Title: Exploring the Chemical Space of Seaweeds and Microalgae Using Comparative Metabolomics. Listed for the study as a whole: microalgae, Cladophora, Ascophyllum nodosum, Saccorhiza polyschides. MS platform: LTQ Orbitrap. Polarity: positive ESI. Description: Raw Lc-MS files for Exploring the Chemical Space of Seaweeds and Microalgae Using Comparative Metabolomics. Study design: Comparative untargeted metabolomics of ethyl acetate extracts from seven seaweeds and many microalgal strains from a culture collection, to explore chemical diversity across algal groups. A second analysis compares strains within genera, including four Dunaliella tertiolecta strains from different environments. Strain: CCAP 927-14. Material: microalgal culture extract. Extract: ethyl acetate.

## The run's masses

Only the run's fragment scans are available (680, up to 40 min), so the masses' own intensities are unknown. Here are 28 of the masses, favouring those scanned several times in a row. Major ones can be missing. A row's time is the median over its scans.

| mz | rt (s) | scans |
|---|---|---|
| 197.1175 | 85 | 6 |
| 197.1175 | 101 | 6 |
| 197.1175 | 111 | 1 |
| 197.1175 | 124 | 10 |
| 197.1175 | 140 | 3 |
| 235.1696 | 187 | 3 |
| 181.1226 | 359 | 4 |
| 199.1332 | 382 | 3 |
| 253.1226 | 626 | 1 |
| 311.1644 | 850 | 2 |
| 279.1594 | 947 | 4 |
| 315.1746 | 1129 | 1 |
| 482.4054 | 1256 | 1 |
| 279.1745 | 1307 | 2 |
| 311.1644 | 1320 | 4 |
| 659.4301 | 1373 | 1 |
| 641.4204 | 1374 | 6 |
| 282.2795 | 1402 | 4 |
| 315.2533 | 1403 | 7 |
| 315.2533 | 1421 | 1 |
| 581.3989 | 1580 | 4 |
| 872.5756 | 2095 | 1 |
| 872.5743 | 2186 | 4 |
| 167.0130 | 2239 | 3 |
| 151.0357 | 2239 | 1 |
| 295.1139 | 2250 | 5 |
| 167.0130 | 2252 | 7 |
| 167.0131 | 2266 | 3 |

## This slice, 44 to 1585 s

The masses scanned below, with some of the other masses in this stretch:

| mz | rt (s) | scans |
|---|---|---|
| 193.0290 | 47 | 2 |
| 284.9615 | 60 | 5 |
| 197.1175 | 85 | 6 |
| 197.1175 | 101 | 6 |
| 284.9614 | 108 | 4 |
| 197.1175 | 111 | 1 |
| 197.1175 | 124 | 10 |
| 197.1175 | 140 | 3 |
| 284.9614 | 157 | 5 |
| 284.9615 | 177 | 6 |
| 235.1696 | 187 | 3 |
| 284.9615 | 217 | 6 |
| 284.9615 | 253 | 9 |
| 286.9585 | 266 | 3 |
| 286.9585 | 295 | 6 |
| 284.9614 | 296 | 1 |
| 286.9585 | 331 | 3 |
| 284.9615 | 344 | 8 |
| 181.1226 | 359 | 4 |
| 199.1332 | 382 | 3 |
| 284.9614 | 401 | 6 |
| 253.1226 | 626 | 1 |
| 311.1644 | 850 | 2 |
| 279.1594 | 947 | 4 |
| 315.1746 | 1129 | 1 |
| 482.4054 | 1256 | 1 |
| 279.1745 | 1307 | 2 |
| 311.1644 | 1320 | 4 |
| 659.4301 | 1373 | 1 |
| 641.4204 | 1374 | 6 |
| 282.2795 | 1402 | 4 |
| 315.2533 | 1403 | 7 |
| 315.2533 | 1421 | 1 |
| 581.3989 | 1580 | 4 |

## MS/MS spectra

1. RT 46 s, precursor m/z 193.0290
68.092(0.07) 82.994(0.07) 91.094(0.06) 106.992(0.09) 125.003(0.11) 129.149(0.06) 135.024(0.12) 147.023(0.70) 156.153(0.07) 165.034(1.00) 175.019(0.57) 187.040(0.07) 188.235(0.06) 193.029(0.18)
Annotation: Losses from the precursor: H2O to 175.019, CO to 165.034, CH2O2 to 147.023.

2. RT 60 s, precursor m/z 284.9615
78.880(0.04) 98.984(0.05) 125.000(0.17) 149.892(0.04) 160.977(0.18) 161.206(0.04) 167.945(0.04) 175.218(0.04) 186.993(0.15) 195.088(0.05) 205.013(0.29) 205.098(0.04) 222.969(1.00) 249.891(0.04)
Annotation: Composition C6H13Cl3O4P+; not identified further. This scan alone may not settle the call.

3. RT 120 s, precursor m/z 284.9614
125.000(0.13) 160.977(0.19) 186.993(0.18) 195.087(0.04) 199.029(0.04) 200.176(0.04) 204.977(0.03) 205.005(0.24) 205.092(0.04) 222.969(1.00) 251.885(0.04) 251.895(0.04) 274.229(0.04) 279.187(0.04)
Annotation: Composition C6H13Cl3O4P+; not identified further.

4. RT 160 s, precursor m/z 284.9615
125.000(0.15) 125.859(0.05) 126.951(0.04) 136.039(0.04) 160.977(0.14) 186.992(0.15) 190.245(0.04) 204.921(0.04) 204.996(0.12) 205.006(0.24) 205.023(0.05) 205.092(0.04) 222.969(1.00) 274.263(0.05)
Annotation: Composition C6H13Cl3O4P+; not identified further. This scan alone may not settle the call.

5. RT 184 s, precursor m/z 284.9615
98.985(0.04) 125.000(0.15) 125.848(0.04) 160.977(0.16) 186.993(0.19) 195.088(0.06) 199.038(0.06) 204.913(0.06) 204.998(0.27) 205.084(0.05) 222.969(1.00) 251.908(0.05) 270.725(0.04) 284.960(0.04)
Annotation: Composition C6H13Cl3O4P+; not identified further. This scan alone may not settle the call.

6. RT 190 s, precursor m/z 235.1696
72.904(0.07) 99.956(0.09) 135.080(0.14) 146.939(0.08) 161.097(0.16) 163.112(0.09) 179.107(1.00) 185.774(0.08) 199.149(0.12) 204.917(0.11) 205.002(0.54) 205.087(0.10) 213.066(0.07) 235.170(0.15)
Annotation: Tentative composition C15H23O2+.
Peak assignments:
- 135.080 C9H11O+
- 161.097 C11H13O+
- 163.112 C11H15O+
- 179.107 C11H15O2+
- 199.149 C15H19+
- 235.170 C15H23O2+ precursor
Candidates for C15H22O2 [M+H]+, with the chance of each:
- Petasol, C=C(C)C1CC2(C)C(=CC1=O)CCC(O)C2C, p=16%
- other, p=84%

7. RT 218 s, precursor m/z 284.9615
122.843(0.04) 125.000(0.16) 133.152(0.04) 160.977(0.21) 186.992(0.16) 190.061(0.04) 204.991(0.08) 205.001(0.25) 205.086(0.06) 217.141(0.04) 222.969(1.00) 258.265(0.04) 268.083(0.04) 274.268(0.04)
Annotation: [M+H]+ of C6H12Cl3O4P, probably Tris(2-chloroethyl) phosphate, O=P(OCCCl)(OCCCl)OCCCl. This scan alone may not settle the call.
Candidates for C6H12Cl3O4P [M+H]+, with the chance of each:
- Tris(2-chloroethyl) phosphate, O=P(OCCCl)(OCCCl)OCCCl, p=84%
- other, p=16%

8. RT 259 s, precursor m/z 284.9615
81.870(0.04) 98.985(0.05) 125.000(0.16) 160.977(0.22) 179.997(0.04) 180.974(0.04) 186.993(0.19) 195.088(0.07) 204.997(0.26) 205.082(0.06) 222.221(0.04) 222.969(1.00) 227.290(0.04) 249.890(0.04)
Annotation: Tentatively Tris(2-chloroethyl) phosphate, O=P(OCCCl)(OCCCl)OCCCl (C6H12Cl3O4P, [M+H]+).

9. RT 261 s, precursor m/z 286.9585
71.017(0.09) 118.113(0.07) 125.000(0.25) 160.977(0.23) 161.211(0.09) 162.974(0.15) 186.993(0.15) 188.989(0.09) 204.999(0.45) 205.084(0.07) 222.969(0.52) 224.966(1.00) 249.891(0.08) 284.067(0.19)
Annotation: Tentative composition C6H13Cl3O4P+. The selected precursor is its M+2 isotope peak.

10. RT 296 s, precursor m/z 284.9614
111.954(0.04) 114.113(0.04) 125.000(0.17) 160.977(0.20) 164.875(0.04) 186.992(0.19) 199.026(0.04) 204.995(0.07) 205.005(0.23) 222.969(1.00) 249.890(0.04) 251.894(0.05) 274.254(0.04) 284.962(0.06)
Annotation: Composition C6H13Cl3O4P+; not identified further. This scan alone may not settle the call.

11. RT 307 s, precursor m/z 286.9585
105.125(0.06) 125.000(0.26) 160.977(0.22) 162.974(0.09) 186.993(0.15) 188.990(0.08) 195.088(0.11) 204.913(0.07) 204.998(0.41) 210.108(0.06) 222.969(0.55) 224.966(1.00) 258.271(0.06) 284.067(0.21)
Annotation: Composition C6H13Cl3O4P+; not identified further. The selected precursor is its M+2 isotope peak.

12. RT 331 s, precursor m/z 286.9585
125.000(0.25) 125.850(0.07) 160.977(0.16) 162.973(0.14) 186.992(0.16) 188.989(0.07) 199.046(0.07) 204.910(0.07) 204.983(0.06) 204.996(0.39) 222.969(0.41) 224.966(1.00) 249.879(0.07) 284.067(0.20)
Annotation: Composition C6H13Cl3O4P+; not identified further. The selected precursor is its M+2 isotope peak.

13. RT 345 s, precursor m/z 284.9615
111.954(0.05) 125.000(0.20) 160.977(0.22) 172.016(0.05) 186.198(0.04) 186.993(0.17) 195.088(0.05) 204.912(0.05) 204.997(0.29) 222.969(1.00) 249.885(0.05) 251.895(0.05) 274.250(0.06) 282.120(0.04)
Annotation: Composition C6H13Cl3O4P+; not identified further. This scan alone may not settle the call.

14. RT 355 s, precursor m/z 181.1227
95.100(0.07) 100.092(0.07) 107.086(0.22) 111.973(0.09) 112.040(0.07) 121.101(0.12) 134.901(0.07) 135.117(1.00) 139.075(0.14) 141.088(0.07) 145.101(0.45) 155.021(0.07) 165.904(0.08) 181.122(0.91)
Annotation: [M+H]+ of C11H16O2, probably Dihydroactinidiolide, CC1(C)CCCC2(C)OC(=O)C=C12. Class: Benzofurans. This scan alone may not settle the call.
Peak assignments:
- 107.086 C8H11+
- 121.101 C9H13+
- 135.117 C10H15+
- 139.075 C8H11O2+
- 145.101 C11H13+
- 181.122 C11H17O2+ precursor
Candidates for C11H16O2 [M+H]+, with the chance of each:
- Dihydroactinidiolide, CC1(C)CCCC2(C)OC(=O)C=C12, p=76%
- other, p=24%

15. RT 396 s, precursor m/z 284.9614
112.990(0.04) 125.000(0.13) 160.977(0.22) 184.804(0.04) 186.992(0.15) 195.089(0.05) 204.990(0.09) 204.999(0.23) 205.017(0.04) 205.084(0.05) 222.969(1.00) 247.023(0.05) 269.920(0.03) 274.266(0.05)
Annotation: Composition C6H13Cl3O4P+; not identified further. This scan alone may not settle the call.

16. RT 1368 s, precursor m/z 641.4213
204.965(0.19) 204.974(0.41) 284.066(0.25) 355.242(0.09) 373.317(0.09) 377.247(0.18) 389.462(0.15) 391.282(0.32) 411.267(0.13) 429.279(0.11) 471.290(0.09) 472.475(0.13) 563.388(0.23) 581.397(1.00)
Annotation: Composition C42H57O5+; not identified further. Class: Prenol lipids. This scan alone may not settle the call.
Peak assignments:
- 355.242 C27H31+
- 377.247 C26H33O2+
- 411.267 C30H35O+
- 429.279 C30H37O2+
- 471.290 C32H39O3+
- 563.388 C40H51O2+
- 581.397 C40H53O3+
Candidates for C42H58O6 [M+H-H2O]+, with the chance of each:
- Fucoxanthin, CC(=O)OC1CC(C)(C)C(=C=CC(C)=CC=CC(C)=CC=CC=C(C)C=CC=C(C)C(=O)CC23OC2(C)CC(O)CC3(C)C)C(C)(O)C1, p=23%
- other, p=77%

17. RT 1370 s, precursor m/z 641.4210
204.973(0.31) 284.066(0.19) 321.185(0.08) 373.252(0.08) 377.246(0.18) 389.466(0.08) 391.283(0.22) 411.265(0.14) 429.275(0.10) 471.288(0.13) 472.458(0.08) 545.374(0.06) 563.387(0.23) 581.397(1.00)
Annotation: Composition C42H57O5+; not identified further. Class: Prenol lipids. This scan alone may not settle the call.
Peak assignments:
- 321.185 C22H25O2+
- 373.252 C27H33O+
- 471.288 C32H39O3+
- 563.387 C40H51O2+
- 581.397 C40H53O3+
Candidates for C42H58O6 [M+H-H2O]+, with the chance of each:
- Fucoxanthin, CC(=O)OC1CC(C)(C)C(=C=CC(C)=CC=CC(C)=CC=CC=C(C)C=CC=C(C)C(=O)CC23OC2(C)CC(O)CC3(C)C)C(C)(O)C1, p=23%
- other, p=77%

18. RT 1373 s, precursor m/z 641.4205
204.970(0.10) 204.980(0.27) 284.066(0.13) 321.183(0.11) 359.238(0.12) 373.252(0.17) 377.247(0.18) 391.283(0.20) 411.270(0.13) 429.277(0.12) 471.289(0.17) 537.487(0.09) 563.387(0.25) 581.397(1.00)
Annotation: Composition C42H57O5+; not identified further. This scan alone may not settle the call.

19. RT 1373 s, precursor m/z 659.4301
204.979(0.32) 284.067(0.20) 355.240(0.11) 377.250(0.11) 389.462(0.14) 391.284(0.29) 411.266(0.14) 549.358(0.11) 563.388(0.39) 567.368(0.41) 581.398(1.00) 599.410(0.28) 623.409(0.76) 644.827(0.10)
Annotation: Tentatively Fucoxanthin, CC(=O)OC1CC(C)(C)C(=C=CC(C)=CC=CC(C)=CC=CC=C(C)C=CC=C(C)C(=O)CC23OC2(C)CC(O)CC3(C)C)C(C)(O)C1 (C42H58O6, [M+H]+).
Peak assignments:
- 391.284 C24H39O4+
- 549.358 C35H49O5+
- 563.388 C40H51O2+
- 567.368 C35H51O6+
- 581.398 C40H53O3+
- 599.410 C40H55O4+
- 623.409 C42H55O4+
Candidates for C42H58O6 [M+H]+, with the chance of each:
- Fucoxanthin, CC(=O)OC1CC(C)(C)C(=C=CC(C)=CC=CC(C)=CC=CC=C(C)C=CC=C(C)C(=O)CC23OC2(C)CC(O)CC3(C)C)C(C)(O)C1, p=67%
- other, p=33%

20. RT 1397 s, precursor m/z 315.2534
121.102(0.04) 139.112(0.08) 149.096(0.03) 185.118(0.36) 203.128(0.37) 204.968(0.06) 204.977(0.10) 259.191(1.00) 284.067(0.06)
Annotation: [M+H]+ of C18H34O4, probably Dibutyl sebacate, CCCCOC(=O)CCCCCCCCC(=O)OCCCC. Class: Fatty Acyls.
Peak assignments:
- 139.112 C9H15O+
- 185.118 C10H17O3+
- 203.128 C10H19O4+
- 259.191 C14H27O4+ (piece *OC(=O)CCCCCCCCC(=O)OCCCC)
Candidates for C18H34O4 [M+H]+, with the chance of each:
- Dibutyl sebacate, CCCCOC(=O)CCCCCCCCC(=O)OCCCC, p=85%
- other, p=15%

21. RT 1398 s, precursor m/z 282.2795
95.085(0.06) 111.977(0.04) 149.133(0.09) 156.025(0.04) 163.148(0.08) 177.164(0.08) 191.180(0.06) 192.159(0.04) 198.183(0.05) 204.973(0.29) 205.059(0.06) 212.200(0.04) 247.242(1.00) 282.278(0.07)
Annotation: Tentative composition C18H36NO+.
Peak assignments:
- 95.085 C7H11+
- 149.133 C11H17+
- 212.200 C13H26NO+
- 247.242 C18H31+
- 282.278 C18H36NO+ precursor

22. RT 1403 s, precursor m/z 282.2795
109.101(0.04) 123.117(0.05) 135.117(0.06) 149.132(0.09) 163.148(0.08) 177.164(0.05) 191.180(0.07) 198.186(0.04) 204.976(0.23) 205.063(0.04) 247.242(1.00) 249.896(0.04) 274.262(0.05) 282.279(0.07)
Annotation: Composition C18H36NO+; not identified further. This scan alone may not settle the call.
Peak assignments:
- 123.117 C9H15+
- 135.117 C10H15+
- 149.132 C11H17+
- 247.242 C18H31+
- 282.279 C18H36NO+ precursor

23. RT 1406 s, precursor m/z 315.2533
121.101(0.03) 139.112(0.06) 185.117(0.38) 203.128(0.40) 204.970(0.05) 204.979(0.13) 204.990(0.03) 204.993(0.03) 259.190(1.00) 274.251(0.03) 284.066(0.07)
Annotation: [M+H]+ of C18H34O4, probably Dibutyl sebacate, CCCCOC(=O)CCCCCCCCC(=O)OCCCC. Class: Fatty Acyls.
Peak assignments:
- 139.112 C9H15O+
- 185.117 C10H17O3+
- 203.128 C10H19O4+
- 259.190 C14H27O4+ (piece *OC(=O)CCCCCCCCC(=O)OCCCC)
Candidates for C18H34O4 [M+H]+, with the chance of each:
- Dibutyl sebacate, CCCCOC(=O)CCCCCCCCC(=O)OCCCC, p=84%
- other, p=16%

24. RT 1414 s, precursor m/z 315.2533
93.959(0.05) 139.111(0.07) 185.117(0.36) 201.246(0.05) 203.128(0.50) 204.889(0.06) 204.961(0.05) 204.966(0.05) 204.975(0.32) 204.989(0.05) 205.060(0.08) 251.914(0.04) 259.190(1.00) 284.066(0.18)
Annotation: Tentatively Dibutyl sebacate, CCCCOC(=O)CCCCCCCCC(=O)OCCCC (C18H34O4, [M+H]+). Class: Fatty Acyls. This scan alone may not settle the call.
Peak assignments:
- 139.111 C9H15O+
- 185.117 C10H17O3+
- 203.128 C10H19O4+
- 259.190 C14H27O4+
Candidates for C18H34O4 [M+H]+, with the chance of each:
- Dibutyl sebacate, CCCCOC(=O)CCCCCCCCC(=O)OCCCC, p=52%
- CC(C)COC(=O)C(CC(C)C)(C(=O)OCC(C)C)C(C)C, p=4%
- bis(2-methylpropyl) decanedioate, CC(C)COC(=O)CCCCCCCCC(=O)OCC(C)C, p=3%
- other, p=41%

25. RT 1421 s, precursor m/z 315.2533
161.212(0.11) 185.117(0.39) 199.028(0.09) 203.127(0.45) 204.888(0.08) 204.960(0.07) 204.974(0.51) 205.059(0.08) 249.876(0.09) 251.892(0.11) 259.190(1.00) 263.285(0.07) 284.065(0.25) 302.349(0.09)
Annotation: [M+H]+ of C18H34O4; a weak lead is Dibutyl sebacate, CCCCOC(=O)CCCCCCCCC(=O)OCCCC or something close to it. Class: Fatty Acyls.
Peak assignments:
- 185.117 C10H17O3+
- 203.127 C10H19O4+
- 259.190 C14H27O4+
Candidates for C18H34O4 [M+H]+, with the chance of each:
- Dibutyl sebacate, CCCCOC(=O)CCCCCCCCC(=O)OCCCC, p=39%
- other, p=61%

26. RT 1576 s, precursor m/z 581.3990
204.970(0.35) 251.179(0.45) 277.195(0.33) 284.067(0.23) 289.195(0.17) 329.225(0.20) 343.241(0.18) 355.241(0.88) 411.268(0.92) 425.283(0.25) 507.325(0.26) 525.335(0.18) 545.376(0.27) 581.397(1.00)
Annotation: C40H53O3+; most likely C40H52O3 as [M+H]+. No structure assigned. Class: Prenol lipids.
Peak assignments:
- 251.179 C19H23+
- 277.195 C21H25+
- 289.195 C22H25+
- 355.241 C27H31+
- 411.268 C30H35O+
- 425.283 C31H37O+
- 507.325 C36H43O2+
- 525.335 C36H45O3+
- 545.376 C40H49O+
- 581.397 C40H53O3+ precursor

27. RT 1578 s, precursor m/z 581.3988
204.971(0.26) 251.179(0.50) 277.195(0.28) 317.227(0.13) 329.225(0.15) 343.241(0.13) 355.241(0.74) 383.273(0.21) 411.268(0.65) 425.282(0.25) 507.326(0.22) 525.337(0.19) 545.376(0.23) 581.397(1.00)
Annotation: C40H53O3+; most likely C40H52O3 as [M+H]+. No structure assigned. Class: Prenol lipids.
Peak assignments:
- 251.179 C19H23+
- 277.195 C21H25+
- 317.227 C24H29+
- 355.241 C27H31+
- 383.273 C29H35+
- 411.268 C30H35O+
- 507.326 C36H43O2+
- 525.337 C36H45O3+
- 581.397 C40H53O3+ precursor

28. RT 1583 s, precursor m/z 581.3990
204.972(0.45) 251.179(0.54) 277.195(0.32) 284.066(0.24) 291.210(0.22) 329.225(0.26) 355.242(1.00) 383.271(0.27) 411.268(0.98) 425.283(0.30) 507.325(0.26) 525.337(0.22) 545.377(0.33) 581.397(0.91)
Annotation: C40H53O3+; most likely C40H52O3 as [M+H]+. No structure assigned. Class: Prenol lipids.
Peak assignments:
- 251.179 C19H23+
- 277.195 C21H25+
- 291.210 C22H27+
- 355.242 C27H31+
- 411.268 C30H35O+
- 425.283 C31H37O+
- 507.325 C36H43O2+
- 525.337 C36H45O3+
- 545.377 C40H49O+
- 581.397 C40H53O3+ precursor

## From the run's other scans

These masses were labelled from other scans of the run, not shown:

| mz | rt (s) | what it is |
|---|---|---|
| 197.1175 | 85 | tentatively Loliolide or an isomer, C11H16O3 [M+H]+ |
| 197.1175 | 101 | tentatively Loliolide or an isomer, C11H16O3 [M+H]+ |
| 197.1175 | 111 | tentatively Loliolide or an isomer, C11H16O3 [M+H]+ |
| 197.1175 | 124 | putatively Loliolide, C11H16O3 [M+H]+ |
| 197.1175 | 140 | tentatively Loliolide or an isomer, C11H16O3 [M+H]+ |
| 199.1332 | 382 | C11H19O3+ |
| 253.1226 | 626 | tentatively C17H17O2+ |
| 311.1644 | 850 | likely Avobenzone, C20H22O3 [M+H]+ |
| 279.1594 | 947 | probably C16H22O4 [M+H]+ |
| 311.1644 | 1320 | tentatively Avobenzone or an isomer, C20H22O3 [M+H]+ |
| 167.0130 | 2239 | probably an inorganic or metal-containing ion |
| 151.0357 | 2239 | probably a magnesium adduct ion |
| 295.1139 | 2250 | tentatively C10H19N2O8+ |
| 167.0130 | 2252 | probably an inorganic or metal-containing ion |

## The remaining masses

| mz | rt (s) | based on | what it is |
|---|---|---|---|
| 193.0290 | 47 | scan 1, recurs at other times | unknown (perhaps background, or a peak's tail) |
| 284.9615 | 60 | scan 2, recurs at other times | probably C6H13Cl3O4P+ (perhaps background, or a peak's tail) |
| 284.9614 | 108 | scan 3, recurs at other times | probably C6H13Cl3O4P+ (perhaps background, or a peak's tail) |
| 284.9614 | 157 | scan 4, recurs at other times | probably C6H13Cl3O4P+ (perhaps background, or a peak's tail) |
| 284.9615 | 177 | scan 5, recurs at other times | probably C6H13Cl3O4P+ (perhaps background, or a peak's tail) |
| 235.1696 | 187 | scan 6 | tentatively C15H23O2+ |
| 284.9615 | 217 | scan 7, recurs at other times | likely Tris(2-chloroethyl) phosphate, C6H12Cl3O4P [M+H]+, usually a lab contaminant (perhaps background, or a peak's tail) |
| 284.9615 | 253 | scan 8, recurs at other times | tentatively Tris(2-chloroethyl) phosphate, C6H12Cl3O4P [M+H]+, usually a lab contaminant (perhaps background, or a peak's tail) |
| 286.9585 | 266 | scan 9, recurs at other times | perhaps an isotope peak of C6H13Cl3O4P+ (perhaps background, or a peak's tail) |
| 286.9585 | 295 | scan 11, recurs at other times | perhaps an isotope peak of C6H13Cl3O4P+ (perhaps background, or a peak's tail) |
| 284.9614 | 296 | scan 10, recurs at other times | probably C6H13Cl3O4P+ (perhaps background, or a peak's tail) |
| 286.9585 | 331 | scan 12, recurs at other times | perhaps an isotope peak of C6H13Cl3O4P+ (perhaps background, or a peak's tail) |
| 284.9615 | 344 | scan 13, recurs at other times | probably C6H13Cl3O4P+ (perhaps background, or a peak's tail) |
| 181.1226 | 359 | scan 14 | likely Dihydroactinidiolide, C11H16O2 [M+H]+ |
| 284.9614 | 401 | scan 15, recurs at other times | probably C6H13Cl3O4P+ (perhaps background, or a peak's tail) |
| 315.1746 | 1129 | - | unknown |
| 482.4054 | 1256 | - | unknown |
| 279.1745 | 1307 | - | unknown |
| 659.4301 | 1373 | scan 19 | tentatively Fucoxanthin, C42H58O6 [M+H]+ |
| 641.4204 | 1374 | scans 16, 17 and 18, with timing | probably [M+H-H2O]+ of the molecule that gives 659.4301 (tentatively Fucoxanthin) |
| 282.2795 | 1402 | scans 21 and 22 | tentatively C18H36NO+ |
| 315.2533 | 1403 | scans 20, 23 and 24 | likely Dibutyl sebacate, C18H34O4 [M+H]+, usually a lab contaminant |
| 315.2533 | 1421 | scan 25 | tentatively Dibutyl sebacate or an isomer, C18H34O4 [M+H]+, usually a lab contaminant |
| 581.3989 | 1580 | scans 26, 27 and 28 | probably C40H52O3 [M+H]+ |
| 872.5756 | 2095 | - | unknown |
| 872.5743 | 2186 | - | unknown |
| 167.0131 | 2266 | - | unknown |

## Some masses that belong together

- At 1373 s, 2 masses probably come from one molecule, tentatively Fucoxanthin (C42H58O6): 659.4301 [M+H]+ and 641.4204 [M+H-H2O]+.